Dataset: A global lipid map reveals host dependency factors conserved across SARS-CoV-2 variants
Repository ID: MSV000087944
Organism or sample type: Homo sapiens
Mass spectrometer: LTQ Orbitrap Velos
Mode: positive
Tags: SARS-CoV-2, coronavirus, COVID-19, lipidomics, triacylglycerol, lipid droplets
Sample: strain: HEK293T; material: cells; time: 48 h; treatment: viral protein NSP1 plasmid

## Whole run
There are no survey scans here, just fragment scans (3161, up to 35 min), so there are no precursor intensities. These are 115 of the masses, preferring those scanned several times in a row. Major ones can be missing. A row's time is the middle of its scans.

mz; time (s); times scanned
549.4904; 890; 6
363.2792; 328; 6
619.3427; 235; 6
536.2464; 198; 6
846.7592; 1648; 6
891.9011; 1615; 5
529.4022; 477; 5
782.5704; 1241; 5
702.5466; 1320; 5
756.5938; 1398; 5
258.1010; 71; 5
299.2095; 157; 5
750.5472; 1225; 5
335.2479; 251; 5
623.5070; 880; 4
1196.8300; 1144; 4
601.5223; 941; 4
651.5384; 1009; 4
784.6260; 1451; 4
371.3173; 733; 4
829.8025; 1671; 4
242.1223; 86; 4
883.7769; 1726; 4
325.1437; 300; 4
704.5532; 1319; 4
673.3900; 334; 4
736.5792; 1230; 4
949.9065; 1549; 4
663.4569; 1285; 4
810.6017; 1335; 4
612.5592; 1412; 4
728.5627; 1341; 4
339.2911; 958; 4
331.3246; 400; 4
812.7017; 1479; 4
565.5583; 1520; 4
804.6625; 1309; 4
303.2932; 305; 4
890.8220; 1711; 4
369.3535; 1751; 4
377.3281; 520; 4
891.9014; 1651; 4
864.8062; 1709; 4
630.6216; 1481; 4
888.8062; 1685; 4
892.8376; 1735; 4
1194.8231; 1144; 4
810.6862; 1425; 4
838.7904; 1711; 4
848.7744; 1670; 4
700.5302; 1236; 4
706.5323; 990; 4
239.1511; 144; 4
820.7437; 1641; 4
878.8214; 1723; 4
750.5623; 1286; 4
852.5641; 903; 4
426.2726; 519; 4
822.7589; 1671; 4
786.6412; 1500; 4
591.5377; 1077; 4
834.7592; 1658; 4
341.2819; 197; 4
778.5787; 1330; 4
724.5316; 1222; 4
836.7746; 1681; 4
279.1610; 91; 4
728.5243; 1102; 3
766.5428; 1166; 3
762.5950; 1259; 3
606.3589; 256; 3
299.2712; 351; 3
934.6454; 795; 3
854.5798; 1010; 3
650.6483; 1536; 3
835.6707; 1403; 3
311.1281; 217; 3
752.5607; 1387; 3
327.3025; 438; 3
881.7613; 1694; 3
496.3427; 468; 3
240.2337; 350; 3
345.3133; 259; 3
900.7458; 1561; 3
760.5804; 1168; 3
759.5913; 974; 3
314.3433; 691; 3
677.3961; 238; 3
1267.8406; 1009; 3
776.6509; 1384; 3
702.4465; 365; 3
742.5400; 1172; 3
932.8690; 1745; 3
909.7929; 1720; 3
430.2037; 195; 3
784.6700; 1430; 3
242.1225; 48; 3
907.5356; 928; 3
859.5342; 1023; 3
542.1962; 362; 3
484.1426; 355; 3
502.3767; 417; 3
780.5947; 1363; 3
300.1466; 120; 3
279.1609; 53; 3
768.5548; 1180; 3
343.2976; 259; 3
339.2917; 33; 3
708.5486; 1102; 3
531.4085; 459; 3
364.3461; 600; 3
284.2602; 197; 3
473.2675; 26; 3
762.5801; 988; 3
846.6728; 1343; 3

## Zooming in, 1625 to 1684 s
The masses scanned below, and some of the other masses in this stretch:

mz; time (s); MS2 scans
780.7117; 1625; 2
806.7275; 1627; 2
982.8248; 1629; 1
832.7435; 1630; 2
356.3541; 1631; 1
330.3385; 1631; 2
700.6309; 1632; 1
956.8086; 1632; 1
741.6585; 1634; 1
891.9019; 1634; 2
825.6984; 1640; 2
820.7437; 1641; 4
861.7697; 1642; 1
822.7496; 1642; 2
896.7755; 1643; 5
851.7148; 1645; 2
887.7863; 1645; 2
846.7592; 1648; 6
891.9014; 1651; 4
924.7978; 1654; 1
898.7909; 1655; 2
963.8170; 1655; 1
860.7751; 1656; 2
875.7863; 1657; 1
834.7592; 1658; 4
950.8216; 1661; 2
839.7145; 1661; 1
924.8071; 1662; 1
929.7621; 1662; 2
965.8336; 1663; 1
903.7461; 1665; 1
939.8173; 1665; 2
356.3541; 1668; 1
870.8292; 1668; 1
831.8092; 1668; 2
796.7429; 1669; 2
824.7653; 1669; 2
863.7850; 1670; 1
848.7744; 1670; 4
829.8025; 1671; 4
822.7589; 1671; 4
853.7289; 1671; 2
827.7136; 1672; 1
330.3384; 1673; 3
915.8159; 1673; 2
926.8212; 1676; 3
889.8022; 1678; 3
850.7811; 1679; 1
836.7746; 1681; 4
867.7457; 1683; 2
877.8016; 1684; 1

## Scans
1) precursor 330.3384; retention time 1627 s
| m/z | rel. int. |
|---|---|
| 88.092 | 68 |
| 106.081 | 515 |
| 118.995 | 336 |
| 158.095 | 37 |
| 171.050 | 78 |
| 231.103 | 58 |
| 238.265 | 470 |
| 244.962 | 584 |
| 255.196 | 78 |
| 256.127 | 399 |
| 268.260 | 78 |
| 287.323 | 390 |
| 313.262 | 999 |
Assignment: Ion formula probably C20H44NO2+. Much of the strong signal is not assigned to this ion.

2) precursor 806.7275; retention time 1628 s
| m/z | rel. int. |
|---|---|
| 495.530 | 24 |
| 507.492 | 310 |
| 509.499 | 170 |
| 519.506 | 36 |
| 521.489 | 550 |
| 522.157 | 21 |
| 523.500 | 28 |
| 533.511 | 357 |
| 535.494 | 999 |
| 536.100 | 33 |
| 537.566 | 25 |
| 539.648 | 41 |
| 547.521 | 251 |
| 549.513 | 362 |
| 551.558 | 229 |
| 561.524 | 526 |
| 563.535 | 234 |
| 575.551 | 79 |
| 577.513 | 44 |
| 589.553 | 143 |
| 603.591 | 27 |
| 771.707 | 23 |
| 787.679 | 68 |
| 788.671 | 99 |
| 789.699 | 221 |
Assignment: Ion formula probably C50H96NO6+.

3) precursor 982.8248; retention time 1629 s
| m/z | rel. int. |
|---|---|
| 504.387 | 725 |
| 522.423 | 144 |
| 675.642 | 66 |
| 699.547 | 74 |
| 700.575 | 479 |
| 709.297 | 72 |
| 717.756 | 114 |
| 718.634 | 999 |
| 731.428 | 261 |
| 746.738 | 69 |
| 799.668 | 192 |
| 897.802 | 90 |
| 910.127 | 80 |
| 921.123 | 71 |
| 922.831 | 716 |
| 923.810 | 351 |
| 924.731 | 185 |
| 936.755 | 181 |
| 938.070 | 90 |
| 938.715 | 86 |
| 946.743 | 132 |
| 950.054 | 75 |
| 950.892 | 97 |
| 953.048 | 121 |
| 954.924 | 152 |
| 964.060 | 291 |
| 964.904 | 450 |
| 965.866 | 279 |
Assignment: Composition C58H113NO8P+; not identified further. Another ion of the same compound would help confirm this.

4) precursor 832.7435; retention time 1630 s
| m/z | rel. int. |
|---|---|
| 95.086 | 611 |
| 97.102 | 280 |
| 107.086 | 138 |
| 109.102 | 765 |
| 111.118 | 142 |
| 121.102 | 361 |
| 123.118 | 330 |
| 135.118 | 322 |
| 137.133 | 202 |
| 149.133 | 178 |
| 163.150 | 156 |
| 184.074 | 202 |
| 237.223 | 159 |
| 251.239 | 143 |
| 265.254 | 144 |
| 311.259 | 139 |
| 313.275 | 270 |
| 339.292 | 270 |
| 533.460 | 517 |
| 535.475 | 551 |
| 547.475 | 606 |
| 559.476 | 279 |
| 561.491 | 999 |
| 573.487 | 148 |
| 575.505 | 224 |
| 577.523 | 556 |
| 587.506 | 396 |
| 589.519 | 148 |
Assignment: [M+NH4]+ of TG 49:3, C52H94O6 (rule-based lipid annotation). Sum composition; the individual chains are not resolved.
Peaks:
  95.086 C7H11+
  97.102 C7H13+
  107.086 C8H11+
  109.102 C8H13+
  111.118 C8H15+
  121.102 C9H13+
  123.118 C9H15+
  135.118 C10H15+
  137.133 C10H17+
  149.133 C11H17+
  163.150 C12H19+
  237.223 C16H29O+
  251.239 C17H31O+
  265.254 C18H33O+
  311.259 C19H35O3+
  313.275 C19H37O3+
  339.292 C21H39O3+
  533.460 C34H61O4+
  535.475 C34H63O4+
  547.475 C35H63O4+
  559.476 C36H63O4+
  561.491 C36H65O4+
  575.505 C37H67O4+
  577.523 C37H69O4+
  587.506 C38H67O4+

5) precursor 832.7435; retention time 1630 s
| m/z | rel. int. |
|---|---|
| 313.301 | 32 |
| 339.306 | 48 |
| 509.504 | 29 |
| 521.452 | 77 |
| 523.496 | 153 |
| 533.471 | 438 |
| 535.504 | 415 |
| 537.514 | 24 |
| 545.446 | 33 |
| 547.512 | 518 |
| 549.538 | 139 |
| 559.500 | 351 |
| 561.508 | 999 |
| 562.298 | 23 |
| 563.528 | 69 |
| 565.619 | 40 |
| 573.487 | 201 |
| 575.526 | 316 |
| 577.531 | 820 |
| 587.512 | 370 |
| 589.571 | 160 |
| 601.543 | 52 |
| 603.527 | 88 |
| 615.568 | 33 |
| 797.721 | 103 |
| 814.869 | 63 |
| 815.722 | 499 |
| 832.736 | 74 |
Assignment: Ion formula probably C52H98NO6+.

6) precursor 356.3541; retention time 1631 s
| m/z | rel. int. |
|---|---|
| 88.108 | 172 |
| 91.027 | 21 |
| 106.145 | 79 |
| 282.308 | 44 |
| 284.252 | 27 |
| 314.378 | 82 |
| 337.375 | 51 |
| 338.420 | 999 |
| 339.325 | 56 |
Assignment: Composition C22H46NO2+; not identified further. Much of the strong signal is not assigned to this ion.

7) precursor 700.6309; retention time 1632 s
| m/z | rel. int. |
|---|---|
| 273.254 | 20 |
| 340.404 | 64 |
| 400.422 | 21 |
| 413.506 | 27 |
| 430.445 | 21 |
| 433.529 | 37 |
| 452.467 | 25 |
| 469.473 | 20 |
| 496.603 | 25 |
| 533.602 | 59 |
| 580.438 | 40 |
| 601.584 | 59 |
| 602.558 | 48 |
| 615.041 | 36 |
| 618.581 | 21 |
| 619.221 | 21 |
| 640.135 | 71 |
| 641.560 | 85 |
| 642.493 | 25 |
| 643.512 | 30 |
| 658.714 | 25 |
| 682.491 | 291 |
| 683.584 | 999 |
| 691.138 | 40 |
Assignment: Ion formula probably C42H86NO4S+. This scan alone may not settle the call.

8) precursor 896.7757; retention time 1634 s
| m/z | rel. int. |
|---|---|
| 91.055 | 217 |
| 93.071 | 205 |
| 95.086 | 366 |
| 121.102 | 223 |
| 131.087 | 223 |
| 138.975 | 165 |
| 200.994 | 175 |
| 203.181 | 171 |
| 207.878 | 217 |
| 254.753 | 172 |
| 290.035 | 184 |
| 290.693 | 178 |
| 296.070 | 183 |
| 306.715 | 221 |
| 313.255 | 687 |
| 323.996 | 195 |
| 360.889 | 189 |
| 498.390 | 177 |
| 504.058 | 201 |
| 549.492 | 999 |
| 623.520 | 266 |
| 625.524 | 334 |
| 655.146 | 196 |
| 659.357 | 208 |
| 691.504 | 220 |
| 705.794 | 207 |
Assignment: Likely formula C57H98O6 ([M+NH4]+, ion C57H102NO6+). Estimated probability 0.95. Likely class: Glycerolipids.
Peaks:
  91.055 C7H7+
  93.071 C7H9+
  95.086 C7H11+
  121.102 C9H13+
  131.087 C10H11+
  203.181 C15H23+
  313.255 C22H33O+
  549.492 C35H65O4+
  625.524 C41H69O4+

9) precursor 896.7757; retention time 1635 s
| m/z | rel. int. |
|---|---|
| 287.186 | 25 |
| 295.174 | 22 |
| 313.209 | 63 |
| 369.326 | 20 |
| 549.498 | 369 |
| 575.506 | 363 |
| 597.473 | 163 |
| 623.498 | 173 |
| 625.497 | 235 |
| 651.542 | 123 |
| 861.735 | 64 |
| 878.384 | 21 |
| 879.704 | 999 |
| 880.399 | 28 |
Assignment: Composition C57H102NO6+; not identified further. Much of the strong signal is not assigned to this ion.

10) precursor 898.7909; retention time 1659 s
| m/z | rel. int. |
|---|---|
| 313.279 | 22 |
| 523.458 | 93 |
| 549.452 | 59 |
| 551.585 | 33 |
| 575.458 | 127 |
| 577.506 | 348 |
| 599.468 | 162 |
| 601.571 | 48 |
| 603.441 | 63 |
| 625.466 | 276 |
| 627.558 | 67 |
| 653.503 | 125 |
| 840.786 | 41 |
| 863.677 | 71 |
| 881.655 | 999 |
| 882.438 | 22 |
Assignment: Ion formula probably C57H104NO6+. Much of the strong signal is not assigned to this ion.

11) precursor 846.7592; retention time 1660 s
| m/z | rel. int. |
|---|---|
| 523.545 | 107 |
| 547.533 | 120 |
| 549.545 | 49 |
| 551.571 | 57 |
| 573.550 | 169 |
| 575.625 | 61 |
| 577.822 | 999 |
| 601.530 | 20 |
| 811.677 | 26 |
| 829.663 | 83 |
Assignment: Composition C53H100NO6+; not identified further. This scan alone may not settle the call. Much of the strong signal is not assigned to this ion.

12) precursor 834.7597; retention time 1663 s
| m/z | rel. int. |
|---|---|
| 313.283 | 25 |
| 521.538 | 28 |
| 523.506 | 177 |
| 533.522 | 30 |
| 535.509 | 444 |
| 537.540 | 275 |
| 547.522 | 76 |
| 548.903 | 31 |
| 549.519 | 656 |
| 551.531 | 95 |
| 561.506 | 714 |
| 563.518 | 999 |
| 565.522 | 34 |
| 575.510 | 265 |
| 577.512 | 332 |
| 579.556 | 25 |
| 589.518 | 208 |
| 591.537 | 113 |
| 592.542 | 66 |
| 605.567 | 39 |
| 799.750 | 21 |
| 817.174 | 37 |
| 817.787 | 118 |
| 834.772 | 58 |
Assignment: Ion formula probably C52H100NO6+.

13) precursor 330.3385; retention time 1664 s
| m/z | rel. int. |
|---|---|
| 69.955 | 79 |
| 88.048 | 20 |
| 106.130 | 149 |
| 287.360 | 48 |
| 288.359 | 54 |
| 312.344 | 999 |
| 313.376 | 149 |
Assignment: Ion formula probably C20H44NO2+. This scan alone may not settle the call. Much of the strong signal is not assigned to this ion.

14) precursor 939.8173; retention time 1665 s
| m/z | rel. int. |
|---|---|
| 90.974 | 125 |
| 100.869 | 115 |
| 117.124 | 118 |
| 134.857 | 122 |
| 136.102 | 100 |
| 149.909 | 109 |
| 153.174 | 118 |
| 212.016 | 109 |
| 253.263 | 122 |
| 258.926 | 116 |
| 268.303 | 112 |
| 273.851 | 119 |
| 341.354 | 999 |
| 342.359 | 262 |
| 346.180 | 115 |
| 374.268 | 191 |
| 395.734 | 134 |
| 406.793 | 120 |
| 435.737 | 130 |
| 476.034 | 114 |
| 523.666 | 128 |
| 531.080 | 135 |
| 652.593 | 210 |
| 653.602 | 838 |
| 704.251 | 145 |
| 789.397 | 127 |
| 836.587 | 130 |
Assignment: Ion formula probably C59H107N2O6+. Another ion of the same compound would help confirm this.

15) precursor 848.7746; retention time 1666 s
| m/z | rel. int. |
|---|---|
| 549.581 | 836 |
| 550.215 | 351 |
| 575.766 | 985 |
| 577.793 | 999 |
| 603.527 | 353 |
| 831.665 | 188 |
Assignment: Ion formula probably C53H102NO6+.

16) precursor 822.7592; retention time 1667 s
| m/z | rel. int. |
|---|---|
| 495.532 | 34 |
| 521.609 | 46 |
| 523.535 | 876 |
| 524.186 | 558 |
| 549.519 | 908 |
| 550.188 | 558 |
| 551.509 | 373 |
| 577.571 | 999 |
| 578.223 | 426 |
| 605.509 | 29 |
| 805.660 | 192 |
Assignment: Ion formula probably C51H100NO6+. Much of the strong signal is not assigned to this ion.

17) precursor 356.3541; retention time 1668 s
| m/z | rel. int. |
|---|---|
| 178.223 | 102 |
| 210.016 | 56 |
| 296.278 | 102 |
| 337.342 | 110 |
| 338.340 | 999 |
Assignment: Composition C22H46NO2+; not identified further.

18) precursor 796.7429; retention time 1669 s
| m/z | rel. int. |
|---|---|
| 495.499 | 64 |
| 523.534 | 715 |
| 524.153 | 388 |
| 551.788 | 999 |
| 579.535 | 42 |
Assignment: Ion formula probably C49H98NO6+. Much of the strong signal is not assigned to this ion.

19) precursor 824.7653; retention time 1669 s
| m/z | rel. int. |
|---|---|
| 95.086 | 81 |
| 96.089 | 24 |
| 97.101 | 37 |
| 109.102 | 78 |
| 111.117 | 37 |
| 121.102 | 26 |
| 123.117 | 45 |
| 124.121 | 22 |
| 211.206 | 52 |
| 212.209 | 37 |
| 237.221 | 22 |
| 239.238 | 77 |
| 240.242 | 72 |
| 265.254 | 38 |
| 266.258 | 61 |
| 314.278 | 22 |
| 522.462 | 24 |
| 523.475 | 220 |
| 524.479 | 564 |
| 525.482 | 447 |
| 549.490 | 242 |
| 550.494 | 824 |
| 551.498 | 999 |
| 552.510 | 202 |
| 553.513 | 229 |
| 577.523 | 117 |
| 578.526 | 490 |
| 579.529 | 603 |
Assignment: Ion formula probably C51H100NO6+. What was isolated is the M+2 isotope of that ion.

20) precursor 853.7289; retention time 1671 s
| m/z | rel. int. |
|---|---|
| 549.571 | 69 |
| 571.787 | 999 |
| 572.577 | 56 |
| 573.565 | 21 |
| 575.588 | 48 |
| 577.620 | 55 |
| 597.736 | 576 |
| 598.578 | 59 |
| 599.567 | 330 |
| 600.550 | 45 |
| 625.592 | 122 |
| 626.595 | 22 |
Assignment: Composition C53H98NaO6+; not identified further. This scan alone may not settle the call. Much of the strong signal is not assigned to this ion.

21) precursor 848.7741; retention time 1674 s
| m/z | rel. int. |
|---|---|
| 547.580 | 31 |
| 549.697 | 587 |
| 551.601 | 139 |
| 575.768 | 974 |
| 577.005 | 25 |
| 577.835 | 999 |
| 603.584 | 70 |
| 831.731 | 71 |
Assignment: Ion formula probably C53H102NO6+.

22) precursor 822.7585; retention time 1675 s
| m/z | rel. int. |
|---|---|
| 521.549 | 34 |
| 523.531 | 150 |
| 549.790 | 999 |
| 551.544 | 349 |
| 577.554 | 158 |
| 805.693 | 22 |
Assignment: Composition C51H100NO6+; not identified further. This scan alone may not settle the call. Much of the strong signal is not assigned to this ion.

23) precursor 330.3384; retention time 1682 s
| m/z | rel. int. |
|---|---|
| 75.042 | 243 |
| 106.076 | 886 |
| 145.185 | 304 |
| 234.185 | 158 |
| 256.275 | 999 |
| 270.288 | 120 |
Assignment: Likely formula C20H40O2 ([M+NH4]+, ion C20H44NO2+). Much of the strong signal is not assigned to this ion.

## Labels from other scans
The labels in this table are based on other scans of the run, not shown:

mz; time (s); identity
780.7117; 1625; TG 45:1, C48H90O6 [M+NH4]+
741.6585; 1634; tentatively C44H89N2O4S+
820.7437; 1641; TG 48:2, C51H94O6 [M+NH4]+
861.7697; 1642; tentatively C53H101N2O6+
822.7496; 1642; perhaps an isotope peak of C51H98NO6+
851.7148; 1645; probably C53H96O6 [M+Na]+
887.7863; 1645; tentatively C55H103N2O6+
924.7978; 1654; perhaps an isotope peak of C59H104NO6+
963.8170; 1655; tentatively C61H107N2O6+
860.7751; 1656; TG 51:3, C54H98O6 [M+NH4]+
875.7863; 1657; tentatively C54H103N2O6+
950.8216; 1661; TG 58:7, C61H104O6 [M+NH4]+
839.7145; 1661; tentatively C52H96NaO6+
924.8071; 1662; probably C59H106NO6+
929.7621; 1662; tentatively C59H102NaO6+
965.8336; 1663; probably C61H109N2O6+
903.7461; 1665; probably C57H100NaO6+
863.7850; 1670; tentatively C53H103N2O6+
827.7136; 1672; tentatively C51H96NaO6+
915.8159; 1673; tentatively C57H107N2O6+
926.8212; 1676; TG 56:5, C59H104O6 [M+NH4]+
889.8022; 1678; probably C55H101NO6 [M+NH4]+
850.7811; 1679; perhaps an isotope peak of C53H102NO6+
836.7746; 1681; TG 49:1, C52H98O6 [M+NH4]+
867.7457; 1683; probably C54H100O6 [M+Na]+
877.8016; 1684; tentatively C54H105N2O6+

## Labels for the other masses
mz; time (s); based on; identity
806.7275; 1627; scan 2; tentatively C50H96NO6+
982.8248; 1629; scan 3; probably C58H113NO8P+
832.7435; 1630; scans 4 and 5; TG 49:3, C52H94O6 [M+NH4]+
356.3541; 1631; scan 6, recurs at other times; probably C22H46NO2+ (the spectrum may be mixed) (perhaps background, or a peak's tail)
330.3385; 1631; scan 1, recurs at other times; tentatively C20H44NO2+ (the spectrum may be mixed) (perhaps background, or a peak's tail)
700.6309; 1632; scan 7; tentatively C42H86NO4S+
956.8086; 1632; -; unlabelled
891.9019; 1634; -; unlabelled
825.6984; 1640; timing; probably [M+Na]+ of the molecule that gives 820.7437 (TG 48:2)
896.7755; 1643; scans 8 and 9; probably C57H98O6 [M+NH4]+
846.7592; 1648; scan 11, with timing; probably [M+NH4]+ of the molecule that gives 851.7148 (C53H96O6)
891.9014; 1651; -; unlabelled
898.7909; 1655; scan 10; tentatively C57H104NO6+ (the spectrum may be mixed)
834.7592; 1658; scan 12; tentatively C52H100NO6+
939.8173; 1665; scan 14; tentatively C59H107N2O6+
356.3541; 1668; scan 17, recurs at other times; probably C22H46NO2+ (perhaps background, or a peak's tail)
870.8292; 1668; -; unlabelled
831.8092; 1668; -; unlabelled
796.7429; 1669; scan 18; tentatively C49H98NO6+ (the spectrum may be mixed)
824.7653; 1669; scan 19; perhaps an isotope peak of C51H100NO6+
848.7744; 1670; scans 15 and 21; tentatively C53H102NO6+
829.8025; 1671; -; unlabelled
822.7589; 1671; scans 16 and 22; tentatively C51H100NO6+ (the spectrum may be mixed)
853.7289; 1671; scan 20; probably C53H98NaO6+ (the spectrum may be mixed)
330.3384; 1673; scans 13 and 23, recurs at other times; probably C20H40O2 [M+NH4]+ (the spectrum may be mixed) (perhaps background, or a peak's tail)

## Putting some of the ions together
- At 1641 s, 2 masses probably come from one molecule, TG 48:2 (C51H94O6): 820.7437 [M+NH4]+ and 825.6984 [M+Na]+.
- At 1645 s, 2 masses probably come from one molecule, C53H96O6: 851.7148 [M+Na]+ and 846.7592 [M+NH4]+.